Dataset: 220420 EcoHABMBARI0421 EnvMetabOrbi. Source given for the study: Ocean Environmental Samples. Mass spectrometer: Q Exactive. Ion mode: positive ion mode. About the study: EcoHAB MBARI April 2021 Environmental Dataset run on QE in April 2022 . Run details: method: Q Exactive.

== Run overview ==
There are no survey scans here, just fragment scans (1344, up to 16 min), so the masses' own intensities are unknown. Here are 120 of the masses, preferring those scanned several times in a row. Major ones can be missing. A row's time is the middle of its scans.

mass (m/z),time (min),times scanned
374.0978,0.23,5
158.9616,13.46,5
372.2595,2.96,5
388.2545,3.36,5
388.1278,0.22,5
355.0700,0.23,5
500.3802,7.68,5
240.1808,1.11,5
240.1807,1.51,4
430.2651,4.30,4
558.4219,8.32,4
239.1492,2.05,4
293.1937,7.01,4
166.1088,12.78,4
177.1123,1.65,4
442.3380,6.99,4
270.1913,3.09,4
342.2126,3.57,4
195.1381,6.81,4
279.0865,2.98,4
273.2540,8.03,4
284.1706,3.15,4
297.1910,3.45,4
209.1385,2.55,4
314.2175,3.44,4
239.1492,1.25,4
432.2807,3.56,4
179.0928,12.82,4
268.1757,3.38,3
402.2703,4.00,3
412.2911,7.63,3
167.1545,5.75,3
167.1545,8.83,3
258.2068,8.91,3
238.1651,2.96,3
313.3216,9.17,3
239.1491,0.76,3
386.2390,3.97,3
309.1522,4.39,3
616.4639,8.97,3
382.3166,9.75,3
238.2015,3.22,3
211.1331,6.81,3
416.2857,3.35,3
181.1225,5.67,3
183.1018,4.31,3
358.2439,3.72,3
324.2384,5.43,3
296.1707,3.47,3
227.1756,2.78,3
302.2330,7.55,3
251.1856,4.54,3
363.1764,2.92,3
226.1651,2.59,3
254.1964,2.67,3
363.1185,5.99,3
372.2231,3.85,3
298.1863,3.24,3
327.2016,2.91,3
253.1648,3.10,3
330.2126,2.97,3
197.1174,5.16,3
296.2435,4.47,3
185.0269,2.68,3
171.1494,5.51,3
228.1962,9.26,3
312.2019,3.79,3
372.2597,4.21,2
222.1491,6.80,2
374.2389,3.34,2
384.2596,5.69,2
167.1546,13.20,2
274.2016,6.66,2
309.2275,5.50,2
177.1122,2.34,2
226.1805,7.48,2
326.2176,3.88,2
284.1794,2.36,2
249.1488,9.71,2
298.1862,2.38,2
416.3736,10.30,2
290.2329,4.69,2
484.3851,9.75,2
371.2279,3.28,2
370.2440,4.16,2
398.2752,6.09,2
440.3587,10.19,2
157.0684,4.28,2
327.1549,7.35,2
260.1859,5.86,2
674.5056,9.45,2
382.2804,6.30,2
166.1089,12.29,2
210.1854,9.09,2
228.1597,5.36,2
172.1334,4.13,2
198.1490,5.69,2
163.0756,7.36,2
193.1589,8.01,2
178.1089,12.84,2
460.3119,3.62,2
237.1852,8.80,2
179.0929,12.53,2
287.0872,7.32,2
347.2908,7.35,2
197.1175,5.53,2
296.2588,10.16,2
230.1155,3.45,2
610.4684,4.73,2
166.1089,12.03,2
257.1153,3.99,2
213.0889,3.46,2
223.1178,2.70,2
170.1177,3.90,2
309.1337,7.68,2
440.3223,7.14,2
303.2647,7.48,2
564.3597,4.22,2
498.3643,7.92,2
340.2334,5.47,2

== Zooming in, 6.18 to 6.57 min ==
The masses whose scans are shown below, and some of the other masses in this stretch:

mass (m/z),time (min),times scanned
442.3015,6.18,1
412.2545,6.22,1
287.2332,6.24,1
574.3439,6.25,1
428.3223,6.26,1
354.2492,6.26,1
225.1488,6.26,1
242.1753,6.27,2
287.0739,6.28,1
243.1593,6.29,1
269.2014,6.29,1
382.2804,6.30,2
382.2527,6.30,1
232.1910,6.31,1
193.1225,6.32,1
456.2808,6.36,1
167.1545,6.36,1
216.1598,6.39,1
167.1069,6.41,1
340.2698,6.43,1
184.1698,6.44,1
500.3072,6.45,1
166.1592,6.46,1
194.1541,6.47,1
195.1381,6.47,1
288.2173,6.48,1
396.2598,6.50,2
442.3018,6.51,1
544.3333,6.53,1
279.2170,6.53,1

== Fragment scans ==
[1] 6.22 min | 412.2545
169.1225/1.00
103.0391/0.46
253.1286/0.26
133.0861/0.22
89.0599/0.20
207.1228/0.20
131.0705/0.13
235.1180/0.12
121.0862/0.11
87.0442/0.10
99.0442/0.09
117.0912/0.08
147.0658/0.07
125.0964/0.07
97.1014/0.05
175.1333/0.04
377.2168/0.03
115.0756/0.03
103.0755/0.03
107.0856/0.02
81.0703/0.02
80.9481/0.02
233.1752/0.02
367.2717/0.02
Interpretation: Ion C18H38NO9+, likely [M+NH4]+ of C18H34O9; structure open. Class: Carboxylic acids and derivatives.
Fragment ions:
  253.1286 = C10H21O7+ (C8H17NO2 lost)
  235.1180 = C10H19O6+ (C8H19NO3 lost)
  207.1228 = C9H19O5+
  169.1225 = C10H17O2+
  147.0658 = C6H11O4+
  133.0861 = C6H13O3+
  131.0705 = C6H11O3+
  125.0964 = C8H13O+
  121.0862 = C5H13O3+
  117.0912 = C6H13O2+
  103.0391 = C4H7O3+
  99.0442 = C5H7O2+
  97.1014 = C7H13+
  89.0599 = C4H9O2+
  87.0442 = C4H7O2+

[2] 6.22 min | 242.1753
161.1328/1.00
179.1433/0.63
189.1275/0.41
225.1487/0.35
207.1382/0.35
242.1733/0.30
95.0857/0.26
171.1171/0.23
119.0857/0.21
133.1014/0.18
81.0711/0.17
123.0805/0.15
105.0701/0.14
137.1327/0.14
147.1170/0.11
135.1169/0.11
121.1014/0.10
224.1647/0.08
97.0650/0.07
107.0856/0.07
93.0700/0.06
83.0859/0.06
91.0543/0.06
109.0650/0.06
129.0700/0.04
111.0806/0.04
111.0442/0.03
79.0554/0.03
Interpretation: The ion is C13H24NO3+.
Fragment ions:
  242.1733 = C13H24NO3+ (precursor)
  225.1487 = C13H21O3+ (NH3 lost)
  224.1647 = C13H22NO2+ (H2O lost)
  207.1382 = C13H19O2+ (H2O + NH3 lost)
  189.1275 = C13H17O+ (2 H2O + NH3 lost)
  179.1433 = C12H19O+ (CH5NO2 lost)
  171.1171 = C13H15+
  161.1328 = C12H17+
  147.1170 = C11H15+
  137.1327 = C10H17+ (C3H7NO3 lost)
  135.1169 = C10H15+ (C3H9NO3 lost)
  133.1014 = C10H13+
  123.0805 = C8H11O+ (C5H13NO2 lost)
  121.1014 = C9H13+ (C4H11NO3 lost)
  119.0857 = C9H11+
  109.0650 = C7H9O+ (C6H15NO2 lost)
  107.0856 = C8H11+ (C5H13NO3 lost)
  105.0701 = C8H9+
  97.0650 = C6H9O+ (C7H15NO2 lost)
  95.0857 = C7H11+ (C6H13NO3 lost)
  93.0700 = C7H9+ (C6H15NO3 lost)
  91.0543 = C7H7+
  83.0859 = C6H11+ (C7H13NO3 lost)

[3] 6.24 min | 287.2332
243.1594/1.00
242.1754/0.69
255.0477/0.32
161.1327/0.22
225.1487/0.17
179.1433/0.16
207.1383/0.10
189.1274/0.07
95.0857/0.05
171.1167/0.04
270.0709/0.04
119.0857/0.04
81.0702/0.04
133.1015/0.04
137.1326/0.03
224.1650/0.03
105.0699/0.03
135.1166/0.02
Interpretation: The ion is C15H31N2O3+. This scan alone may not settle the call. Some main peaks are unassigned, so the spectrum may be mixed.

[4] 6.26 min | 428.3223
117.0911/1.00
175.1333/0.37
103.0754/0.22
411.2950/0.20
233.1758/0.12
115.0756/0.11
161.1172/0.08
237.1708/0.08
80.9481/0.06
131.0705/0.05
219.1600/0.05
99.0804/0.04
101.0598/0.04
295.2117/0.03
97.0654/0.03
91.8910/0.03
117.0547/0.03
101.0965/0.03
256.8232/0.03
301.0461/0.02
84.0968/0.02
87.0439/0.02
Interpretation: Ion C20H46NO8+, likely [M+NH4]+ of C20H42O8; structure open. Class: Glycerolipids.
Fragment ions:
  411.2950 = C20H43O8+ (NH3 lost)
  237.1708 = C11H25O5+ (C9H21NO3 lost)
  233.1758 = C12H25O4+
  219.1600 = C11H23O4+
  175.1333 = C9H19O3+
  161.1172 = C8H17O3+
  131.0705 = C6H11O3+
  117.0911 = C6H13O2+
  115.0756 = C6H11O2+
  103.0754 = C5H11O2+
  99.0804 = C6H11O+

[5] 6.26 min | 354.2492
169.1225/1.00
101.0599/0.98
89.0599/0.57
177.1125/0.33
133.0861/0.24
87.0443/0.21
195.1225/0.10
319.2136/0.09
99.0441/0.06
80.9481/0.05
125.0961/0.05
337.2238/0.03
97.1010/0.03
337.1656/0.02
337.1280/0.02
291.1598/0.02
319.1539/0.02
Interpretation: Ion C16H36NO7+, likely [M+NH4]+ of C16H32O7; structure open.
Fragment ions:
  195.1225 = C8H19O5+ (C8H17NO2 lost)
  177.1125 = C8H17O4+ (C8H19NO3 lost)
  169.1225 = C10H17O2+
  133.0861 = C6H13O3+
  125.0961 = C8H13O+
  101.0599 = C5H9O2+
  99.0441 = C5H7O2+
  89.0599 = C4H9O2+
  87.0443 = C4H7O2+

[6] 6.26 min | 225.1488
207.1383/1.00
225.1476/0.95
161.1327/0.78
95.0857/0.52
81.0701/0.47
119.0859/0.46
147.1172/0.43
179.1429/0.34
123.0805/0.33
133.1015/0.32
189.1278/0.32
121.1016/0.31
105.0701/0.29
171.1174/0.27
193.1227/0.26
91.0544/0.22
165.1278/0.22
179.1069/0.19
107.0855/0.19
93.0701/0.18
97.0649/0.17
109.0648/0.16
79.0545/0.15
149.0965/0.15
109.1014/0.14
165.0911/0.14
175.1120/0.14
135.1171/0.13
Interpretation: The ion is C13H21O3+.
Fragment ions:
  225.1476 = C13H21O3+ (precursor)
  207.1383 = C13H19O2+ (H2O lost)
  193.1227 = C12H17O2+ (CH4O lost)
  189.1278 = C13H17O+ (2 H2O lost)
  179.1429 = C12H19O+ (CH2O2 lost)
  179.1069 = C11H15O2+ (C2H6O lost)
  175.1120 = C12H15O+
  171.1174 = C13H15+ (3 H2O lost)
  165.1278 = C11H17O+ (C2H4O2 lost)
  165.0911 = C10H13O2+ (C3H8O lost)
  161.1327 = C12H17+ (CH2O2 + H2O lost)
  149.0965 = C10H13O+ (C3H8O2 lost)
  147.1172 = C11H15+ (C2H6O3 lost)
  135.1171 = C10H15+ (C3H6O3 lost)
  133.1015 = C10H13+ (C3H8O3 lost)
  123.0805 = C8H11O+ (C5H10O2 lost)
  121.1016 = C9H13+ (C4H8O3 lost)
  119.0859 = C9H11+ (C4H10O3 lost)
  109.1014 = C8H13+ (C5H8O3 lost)
  109.0648 = C7H9O+ (C6H12O2 lost)
  107.0855 = C8H11+ (C5H10O3 lost)
  105.0701 = C8H9+ (C5H12O3 lost)
  97.0649 = C6H9O+ (C7H12O2 lost)
  95.0857 = C7H11+ (C6H10O3 lost)
  93.0701 = C7H9+ (C6H12O3 lost)
  91.0544 = C7H7+ (C6H14O3 lost)
  81.0701 = C6H9+ (C7H12O3 lost)
  79.0545 = C6H7+ (C7H14O3 lost)

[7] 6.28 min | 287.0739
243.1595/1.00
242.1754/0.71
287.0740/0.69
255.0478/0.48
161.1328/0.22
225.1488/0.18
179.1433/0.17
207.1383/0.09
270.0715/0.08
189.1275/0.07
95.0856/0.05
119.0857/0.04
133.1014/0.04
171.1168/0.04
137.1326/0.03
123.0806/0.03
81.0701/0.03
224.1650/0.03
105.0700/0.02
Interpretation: Neutral losses: CH4O to 255.0478. Formula: undetermined. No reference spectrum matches.

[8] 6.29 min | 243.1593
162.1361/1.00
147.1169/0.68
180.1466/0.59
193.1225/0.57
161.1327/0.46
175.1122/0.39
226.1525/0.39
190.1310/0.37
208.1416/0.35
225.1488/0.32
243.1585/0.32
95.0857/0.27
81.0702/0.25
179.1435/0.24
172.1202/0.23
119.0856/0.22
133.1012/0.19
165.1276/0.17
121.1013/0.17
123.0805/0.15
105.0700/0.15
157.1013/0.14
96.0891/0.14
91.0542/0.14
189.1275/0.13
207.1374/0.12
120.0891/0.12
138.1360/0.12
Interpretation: The ion is C13H23O4+. Class: Fatty Acyls.
Fragment ions:
  243.1585 = C13H23O4+ (precursor)
  225.1488 = C13H21O3+ (H2O lost)
  207.1374 = C13H19O2+ (2 H2O lost)
  193.1225 = C12H17O2+
  189.1275 = C13H17O+ (3 H2O lost)
  179.1435 = C12H19O+ (CH2O2 + H2O lost)
  175.1122 = C12H15O+
  165.1276 = C11H17O+ (C2H6O3 lost)
  161.1327 = C12H17+
  157.1013 = C12H13+
  147.1169 = C11H15+
  133.1012 = C10H13+
  123.0805 = C8H11O+ (C5H12O3 lost)
  121.1013 = C9H13+ (C4H10O4 lost)
  119.0856 = C9H11+
  105.0700 = C8H9+
  95.0857 = C7H11+ (C6H12O4 lost)
  91.0542 = C7H7+
  81.0702 = C6H9+ (C7H14O4 lost)

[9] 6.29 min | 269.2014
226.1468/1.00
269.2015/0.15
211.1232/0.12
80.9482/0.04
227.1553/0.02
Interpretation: Ion C18H25N2+, likely [M+H]+ of C18H24N2; structure open.
Fragment ions:
  269.2015 = C18H25N2+ (precursor)
  226.1468 = C15H18N2+•
  211.1232 = C14H15N2+ (C4H10 lost)
Possible structures for C18H24N2 [M+H]+ (probability):
  4-N-phenyl-1-N,4-N-di(propan-2-yl)benzene-1,4-diamine, CC(C)Nc1ccc(N(c2ccccc2)C(C)C)cc1, p=0.22
  N-propan-2-yl-4-[4-(propan-2-ylamino)phenyl]aniline, CC(C)Nc1ccc(-c2ccc(NC(C)C)cc2)cc1, p=0.03
  something else, p=0.75

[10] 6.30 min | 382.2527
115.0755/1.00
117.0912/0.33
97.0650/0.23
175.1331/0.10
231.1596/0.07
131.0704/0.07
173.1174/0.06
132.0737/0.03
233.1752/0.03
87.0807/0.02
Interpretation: Fragments with one fitting formula: 173.1174 C9H17O3+, 131.0704 C6H11O3+, 117.0912 C6H13O2+, 115.0755 C6H11O2+, 97.0650 C6H9O+. Candidate ion formulas, none certain: C20H36N3O2S+ 0.40. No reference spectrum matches.

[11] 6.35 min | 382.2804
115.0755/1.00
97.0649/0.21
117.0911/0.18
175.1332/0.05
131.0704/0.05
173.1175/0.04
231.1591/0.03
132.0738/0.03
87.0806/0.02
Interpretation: Ion C18H40NO7+, likely [M+NH4]+ of C18H36O7; structure open. Class: Organooxygen compounds.
Fragment ions:
  175.1332 = C9H19O3+
  173.1175 = C9H17O3+
  131.0704 = C6H11O3+
  117.0911 = C6H13O2+
  115.0755 = C6H11O2+
  97.0649 = C6H9O+
Possible structures for C18H36O7 [M+NH4]+ (probability):
  CC(O)COC(C)COC(C)COC(C)COC(C)COCC1CO1 (in silico), p=0.07
  CC(O)COC(C)COCC(C)OCC(C)OCC1COC(C)(C)O1, p=0.04
  CC(=O)COCC(C)OCC(C)OCC(C)OCC(C)OCC(C)O (in silico), p=0.03
  something else, p=0.86

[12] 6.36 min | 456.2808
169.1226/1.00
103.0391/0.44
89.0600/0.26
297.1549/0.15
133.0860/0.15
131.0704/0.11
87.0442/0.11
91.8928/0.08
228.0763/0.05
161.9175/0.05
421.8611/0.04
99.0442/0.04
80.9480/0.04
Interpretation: Ion C20H42NO10+, likely [M+NH4]+ of C20H38O10; structure open.
Fragment ions:
  297.1549 = C12H25O8+ (C8H17NO2 lost)
  169.1226 = C10H17O2+
  133.0860 = C6H13O3+
  131.0704 = C6H11O3+
  103.0391 = C4H7O3+
  99.0442 = C5H7O2+
  89.0600 = C4H9O2+
  87.0442 = C4H7O2+

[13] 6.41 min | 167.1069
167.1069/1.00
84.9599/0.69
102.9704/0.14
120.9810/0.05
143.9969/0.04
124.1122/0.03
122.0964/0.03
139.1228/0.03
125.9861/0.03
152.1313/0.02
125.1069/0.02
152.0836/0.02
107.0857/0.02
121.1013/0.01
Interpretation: Tentative composition C10H15O2+.

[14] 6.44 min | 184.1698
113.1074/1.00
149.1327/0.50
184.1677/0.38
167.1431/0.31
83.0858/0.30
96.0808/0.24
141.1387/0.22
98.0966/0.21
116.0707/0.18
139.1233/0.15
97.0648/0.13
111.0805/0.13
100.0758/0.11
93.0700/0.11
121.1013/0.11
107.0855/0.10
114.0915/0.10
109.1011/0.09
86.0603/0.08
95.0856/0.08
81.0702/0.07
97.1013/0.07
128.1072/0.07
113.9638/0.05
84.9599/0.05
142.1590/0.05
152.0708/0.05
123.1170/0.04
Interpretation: The ion is C11H22NO+.
Fragment ions:
  184.1677 = C11H22NO+ (precursor)
  167.1431 = C11H19O+ (NH3 lost)
  149.1327 = C11H17+ (H2O + NH3 lost)
  142.1590 = C9H20N+ (C2H2O lost)
  128.1072 = C7H14NO+ (C4H8 lost)
  123.1170 = C9H15+ (C2H7NO lost)
  121.1013 = C9H13+
  114.0915 = C6H12NO+ (C5H10 lost)
  111.0805 = C7H11O+ (C4H11N lost)
  109.1011 = C8H13+ (C3H9NO lost)
  107.0855 = C8H11+
  100.0758 = C5H10NO+ (C6H12 lost)
  98.0966 = C6H12N+ (C5H10O lost)
  97.1013 = C7H13+ (C4H9NO lost)
  97.0648 = C6H9O+ (C5H13N lost)
  96.0808 = C6H10N+ (C5H12O lost)
  95.0856 = C7H11+ (C4H11NO lost)
  93.0700 = C7H9+
  86.0603 = C4H8NO+ (C7H14 lost)
  83.0858 = C6H11+ (C5H11NO lost)
  81.0702 = C6H9+ (C5H13NO lost)
Possible structures for C11H23NO2 [M+H-H2O]+ (probability):
  3-hydroxyundecanamide, CCCCCCCCC(O)CC(N)=O, p=0.05
  something else, p=0.95

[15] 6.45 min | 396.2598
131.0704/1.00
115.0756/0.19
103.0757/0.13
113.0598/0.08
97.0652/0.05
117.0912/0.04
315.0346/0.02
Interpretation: Tentative composition C18H38NO8+.
Fragment ions:
  131.0704 = C6H11O3+
  115.0756 = C6H11O2+
  113.0598 = C6H9O2+
  103.0757 = C5H11O2+
  97.0652 = C6H9O+

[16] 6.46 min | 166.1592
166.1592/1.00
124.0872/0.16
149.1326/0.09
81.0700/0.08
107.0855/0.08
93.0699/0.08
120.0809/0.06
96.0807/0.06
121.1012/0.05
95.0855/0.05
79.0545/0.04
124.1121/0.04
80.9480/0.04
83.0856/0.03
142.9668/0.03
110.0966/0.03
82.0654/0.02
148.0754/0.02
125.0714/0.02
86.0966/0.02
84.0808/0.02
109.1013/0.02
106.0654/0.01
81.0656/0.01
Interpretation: The ion is C11H20N+.
Fragment ions:
  166.1592 = C11H20N+ (precursor)
  149.1326 = C11H17+ (NH3 lost)
  124.1121 = C8H14N+ (C3H6 lost)
  121.1012 = C9H13+ (C2H7N lost)
  110.0966 = C7H12N+ (C4H8 lost)
  109.1013 = C8H13+ (C3H7N lost)
  107.0855 = C8H11+ (C3H9N lost)
  96.0807 = C6H10N+ (C5H10 lost)
  95.0855 = C7H11+ (C4H9N lost)
  93.0699 = C7H9+ (C4H11N lost)
  86.0966 = C5H12N+ (C6H8 lost)
  84.0808 = C5H10N+ (C6H10 lost)
  83.0856 = C6H11+ (C5H9N lost)
  82.0654 = C5H8N+ (C6H12 lost)
  81.0700 = C6H9+ (C5H11N lost)
  79.0545 = C6H7+ (C5H13N lost)

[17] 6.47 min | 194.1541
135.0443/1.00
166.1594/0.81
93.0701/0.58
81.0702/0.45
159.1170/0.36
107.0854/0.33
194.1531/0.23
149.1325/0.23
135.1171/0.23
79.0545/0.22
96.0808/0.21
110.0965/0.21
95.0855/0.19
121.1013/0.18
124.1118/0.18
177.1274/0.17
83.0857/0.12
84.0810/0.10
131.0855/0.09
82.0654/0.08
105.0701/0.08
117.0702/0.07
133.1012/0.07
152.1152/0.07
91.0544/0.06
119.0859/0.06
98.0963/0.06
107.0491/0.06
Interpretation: The ion is C12H20NO+.
Fragment ions:
  194.1531 = C12H20NO+ (precursor)
  177.1274 = C12H17O+ (NH3 lost)
  166.1594 = C11H20N+ (CO lost)
  159.1170 = C12H15+ (H2O + NH3 lost)
  149.1325 = C11H17+ (CH3NO lost)
  135.1171 = C10H15+ (C2H5NO lost)
  133.1012 = C10H13+ (C2H7NO lost)
  131.0855 = C10H11+
  124.1118 = C8H14N+ (C4H6O lost)
  121.1013 = C9H13+ (C3H7NO lost)
  119.0859 = C9H11+ (C3H9NO lost)
  117.0702 = C9H9+
  110.0965 = C7H12N+ (C5H8O lost)
  107.0854 = C8H11+ (C4H9NO lost)
  107.0491 = C7H7O+ (C5H13N lost)
  105.0701 = C8H9+ (C4H11NO lost)
  98.0963 = C6H12N+ (C6H8O lost)
  96.0808 = C6H10N+ (C6H10O lost)
  95.0855 = C7H11+ (C5H9NO lost)
  93.0701 = C7H9+ (C5H11NO lost)
  91.0544 = C7H7+ (C5H13NO lost)
  84.0810 = C5H10N+ (C7H10O lost)
  83.0857 = C6H11+ (C6H9NO lost)
  82.0654 = C5H8N+ (C7H12O lost)
  81.0702 = C6H9+ (C6H11NO lost)
  79.0545 = C6H7+ (C6H13NO lost)

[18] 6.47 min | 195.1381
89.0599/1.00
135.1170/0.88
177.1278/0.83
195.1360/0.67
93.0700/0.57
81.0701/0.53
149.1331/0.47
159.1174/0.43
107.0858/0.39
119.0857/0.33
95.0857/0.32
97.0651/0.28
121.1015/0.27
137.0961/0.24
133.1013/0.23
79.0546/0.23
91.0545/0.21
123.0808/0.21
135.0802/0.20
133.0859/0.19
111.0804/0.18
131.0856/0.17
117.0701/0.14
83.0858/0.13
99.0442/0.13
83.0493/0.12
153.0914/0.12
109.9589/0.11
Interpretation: Neutral losses: H2O to 177.1278, 2 H2O to 159.1174, CH2O2 to 149.1331, C2H4O2 to 135.1170. Fragments with one fitting formula: 153.0914 C9H13O2+, 149.1331 C11H17+, 137.0961 C9H13O+, 135.1170 C10H15+, 135.0802 C9H11O+, 133.1013 C10H13+, 123.0808 C8H11O+, 121.1015 C9H13+, 119.0857 C9H11+, 111.0804 C7H11O+, 107.0858 C8H11+, 99.0442 C5H7O2+, 97.0651 C6H9O+, 95.0857 C7H11+, 93.0700 C7H9+, 91.0545 C7H7+, 89.0599 C4H9O2+, 83.0858 C6H11+, 83.0493 C5H7O+, 81.0701 C6H9+, 79.0546 C6H7+. Often a marker: 91.0545 (benzyl or tropylium), 89.0599 (polyethylene glycol unit); isomers are possible. Formula: undetermined. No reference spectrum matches. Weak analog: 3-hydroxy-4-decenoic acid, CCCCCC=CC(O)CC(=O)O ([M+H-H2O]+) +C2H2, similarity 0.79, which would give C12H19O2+.

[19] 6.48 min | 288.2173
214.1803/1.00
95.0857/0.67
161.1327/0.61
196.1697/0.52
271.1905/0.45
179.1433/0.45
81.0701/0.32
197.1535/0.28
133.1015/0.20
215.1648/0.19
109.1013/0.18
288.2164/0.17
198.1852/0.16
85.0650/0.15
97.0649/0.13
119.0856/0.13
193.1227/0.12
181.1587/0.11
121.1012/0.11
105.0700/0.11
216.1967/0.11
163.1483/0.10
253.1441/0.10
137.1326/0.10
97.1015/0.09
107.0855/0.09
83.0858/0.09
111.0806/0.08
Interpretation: The ion is C15H30NO4+.
Fragment ions:
  288.2164 = C15H30NO4+ (precursor)
  271.1905 = C15H27O4+ (NH3 lost)
  216.1967 = C12H26NO2+ (C3H4O2 lost)
  215.1648 = C12H23O3+ (C3H7NO lost)
  214.1803 = C12H24NO2+ (C3H6O2 lost)
  198.1852 = C12H24NO+ (C3H6O3 lost)
  197.1535 = C12H21O2+ (C3H9NO2 lost)
  196.1697 = C12H22NO+ (C3H8O3 lost)
  193.1227 = C12H17O2+
  181.1587 = C12H21O+ (C3H9NO3 lost)
  179.1433 = C12H19O+
  163.1483 = C12H19+
  161.1327 = C12H17+
  137.1326 = C10H17+ (C5H13NO4 lost)
  133.1015 = C10H13+
  121.1012 = C9H13+
  119.0856 = C9H11+
  111.0806 = C7H11O+ (C8H19NO3 lost)
  109.1013 = C8H13+ (C7H17NO4 lost)
  107.0855 = C8H11+
  105.0700 = C8H9+
  97.1015 = C7H13+ (C8H17NO4 lost)
  97.0649 = C6H9O+ (C9H21NO3 lost)
  95.0857 = C7H11+ (C8H19NO4 lost)
  85.0650 = C5H9O+
  83.0858 = C6H11+
  81.0701 = C6H9+

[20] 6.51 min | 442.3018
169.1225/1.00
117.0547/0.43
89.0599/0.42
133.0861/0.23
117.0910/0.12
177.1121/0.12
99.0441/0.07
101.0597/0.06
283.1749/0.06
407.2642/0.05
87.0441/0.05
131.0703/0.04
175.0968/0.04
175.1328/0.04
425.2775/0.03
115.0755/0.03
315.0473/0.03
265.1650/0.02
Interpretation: Ion C20H44NO9+, likely [M+NH4]+ of C20H40O9; structure open.
Fragment ions:
  407.2642 = C20H39O8+ (H2O + NH3 lost)
  283.1749 = C12H27O7+ (C8H17NO2 lost)
  177.1121 = C8H17O4+
  175.0968 = C8H15O4+
  169.1225 = C10H17O2+
  133.0861 = C6H13O3+
  131.0703 = C6H11O3+
  117.0910 = C6H13O2+
  117.0547 = C5H9O3+
  101.0597 = C5H9O2+
  99.0441 = C5H7O2+
  89.0599 = C4H9O2+
  87.0441 = C4H7O2+

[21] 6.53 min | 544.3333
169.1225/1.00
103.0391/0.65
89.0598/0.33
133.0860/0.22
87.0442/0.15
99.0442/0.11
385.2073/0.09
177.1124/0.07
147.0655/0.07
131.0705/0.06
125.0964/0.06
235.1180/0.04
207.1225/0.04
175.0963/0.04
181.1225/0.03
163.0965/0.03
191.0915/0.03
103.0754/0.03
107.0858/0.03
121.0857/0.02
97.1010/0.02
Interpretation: Ion C24H50NO12+, likely [M+NH4]+ of C24H46O12; structure open. Class: Carboxylic acids and derivatives.
Fragment ions:
  385.2073 = C16H33O10+ (C8H17NO2 lost)
  177.1124 = C8H17O4+
  169.1225 = C10H17O2+
  147.0655 = C6H11O4+
  133.0860 = C6H13O3+
  131.0705 = C6H11O3+
  125.0964 = C8H13O+
  103.0391 = C4H7O3+
  99.0442 = C5H7O2+
  89.0598 = C4H9O2+
  87.0442 = C4H7O2+

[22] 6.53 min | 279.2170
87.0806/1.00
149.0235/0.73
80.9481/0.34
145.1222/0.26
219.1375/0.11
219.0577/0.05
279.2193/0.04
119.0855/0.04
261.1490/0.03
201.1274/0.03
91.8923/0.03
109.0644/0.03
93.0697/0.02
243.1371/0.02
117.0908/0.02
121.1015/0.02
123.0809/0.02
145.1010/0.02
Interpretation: Ion C14H31O5+, likely [M+H]+ of C14H30O5; structure open. Class: Organooxygen compounds.
Fragment ions:
  279.2193 = C14H31O5+ (precursor)
  145.1222 = C8H17O2+ (C6H14O3 lost)
  119.0855 = C9H11+
  87.0806 = C5H11O+ (C9H20O4 lost)
Possible structures for C14H30O5 [M+H]+ (probability):
  CCOCC(C)OCC(C)OCC(C)OCC(C)O, p=0.23
  2-[2-[2-(2-ethoxypropoxy)propoxy]propoxy]propan-1-ol, CCOC(C)COC(C)COC(C)COC(C)CO, p=0.03
  something else, p=0.74

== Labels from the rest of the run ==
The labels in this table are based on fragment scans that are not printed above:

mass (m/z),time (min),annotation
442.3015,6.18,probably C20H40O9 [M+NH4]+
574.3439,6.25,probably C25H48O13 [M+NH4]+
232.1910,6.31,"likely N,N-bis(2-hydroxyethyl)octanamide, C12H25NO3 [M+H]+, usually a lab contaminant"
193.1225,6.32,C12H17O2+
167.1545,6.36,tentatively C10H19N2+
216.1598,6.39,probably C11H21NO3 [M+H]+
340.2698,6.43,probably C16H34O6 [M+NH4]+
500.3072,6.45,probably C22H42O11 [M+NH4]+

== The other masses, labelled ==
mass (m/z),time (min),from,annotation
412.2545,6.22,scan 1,probably C18H34O9 [M+NH4]+
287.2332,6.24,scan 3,probably C15H31N2O3+ (the spectrum may be mixed)
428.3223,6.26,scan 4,probably C20H42O8 [M+NH4]+
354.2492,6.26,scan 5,probably C16H32O7 [M+NH4]+
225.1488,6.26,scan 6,C13H21O3+
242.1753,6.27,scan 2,C13H24NO3+
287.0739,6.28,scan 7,no label
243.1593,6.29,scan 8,C13H23O4+
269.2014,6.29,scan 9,probably C18H24N2 [M+H]+
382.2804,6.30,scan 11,probably C18H36O7 [M+NH4]+
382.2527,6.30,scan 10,no label
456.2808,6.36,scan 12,probably C20H38O10 [M+NH4]+
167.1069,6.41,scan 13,tentatively C10H15O2+
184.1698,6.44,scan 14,C11H22NO+
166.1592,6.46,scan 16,C11H20N+
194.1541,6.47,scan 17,C12H20NO+
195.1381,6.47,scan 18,no label
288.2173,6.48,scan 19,C15H30NO4+
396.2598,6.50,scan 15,tentatively C18H38NO8+
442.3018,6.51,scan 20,probably C20H40O9 [M+NH4]+
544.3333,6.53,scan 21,probably C24H46O12 [M+NH4]+
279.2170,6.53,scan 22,probably C14H30O5 [M+H]+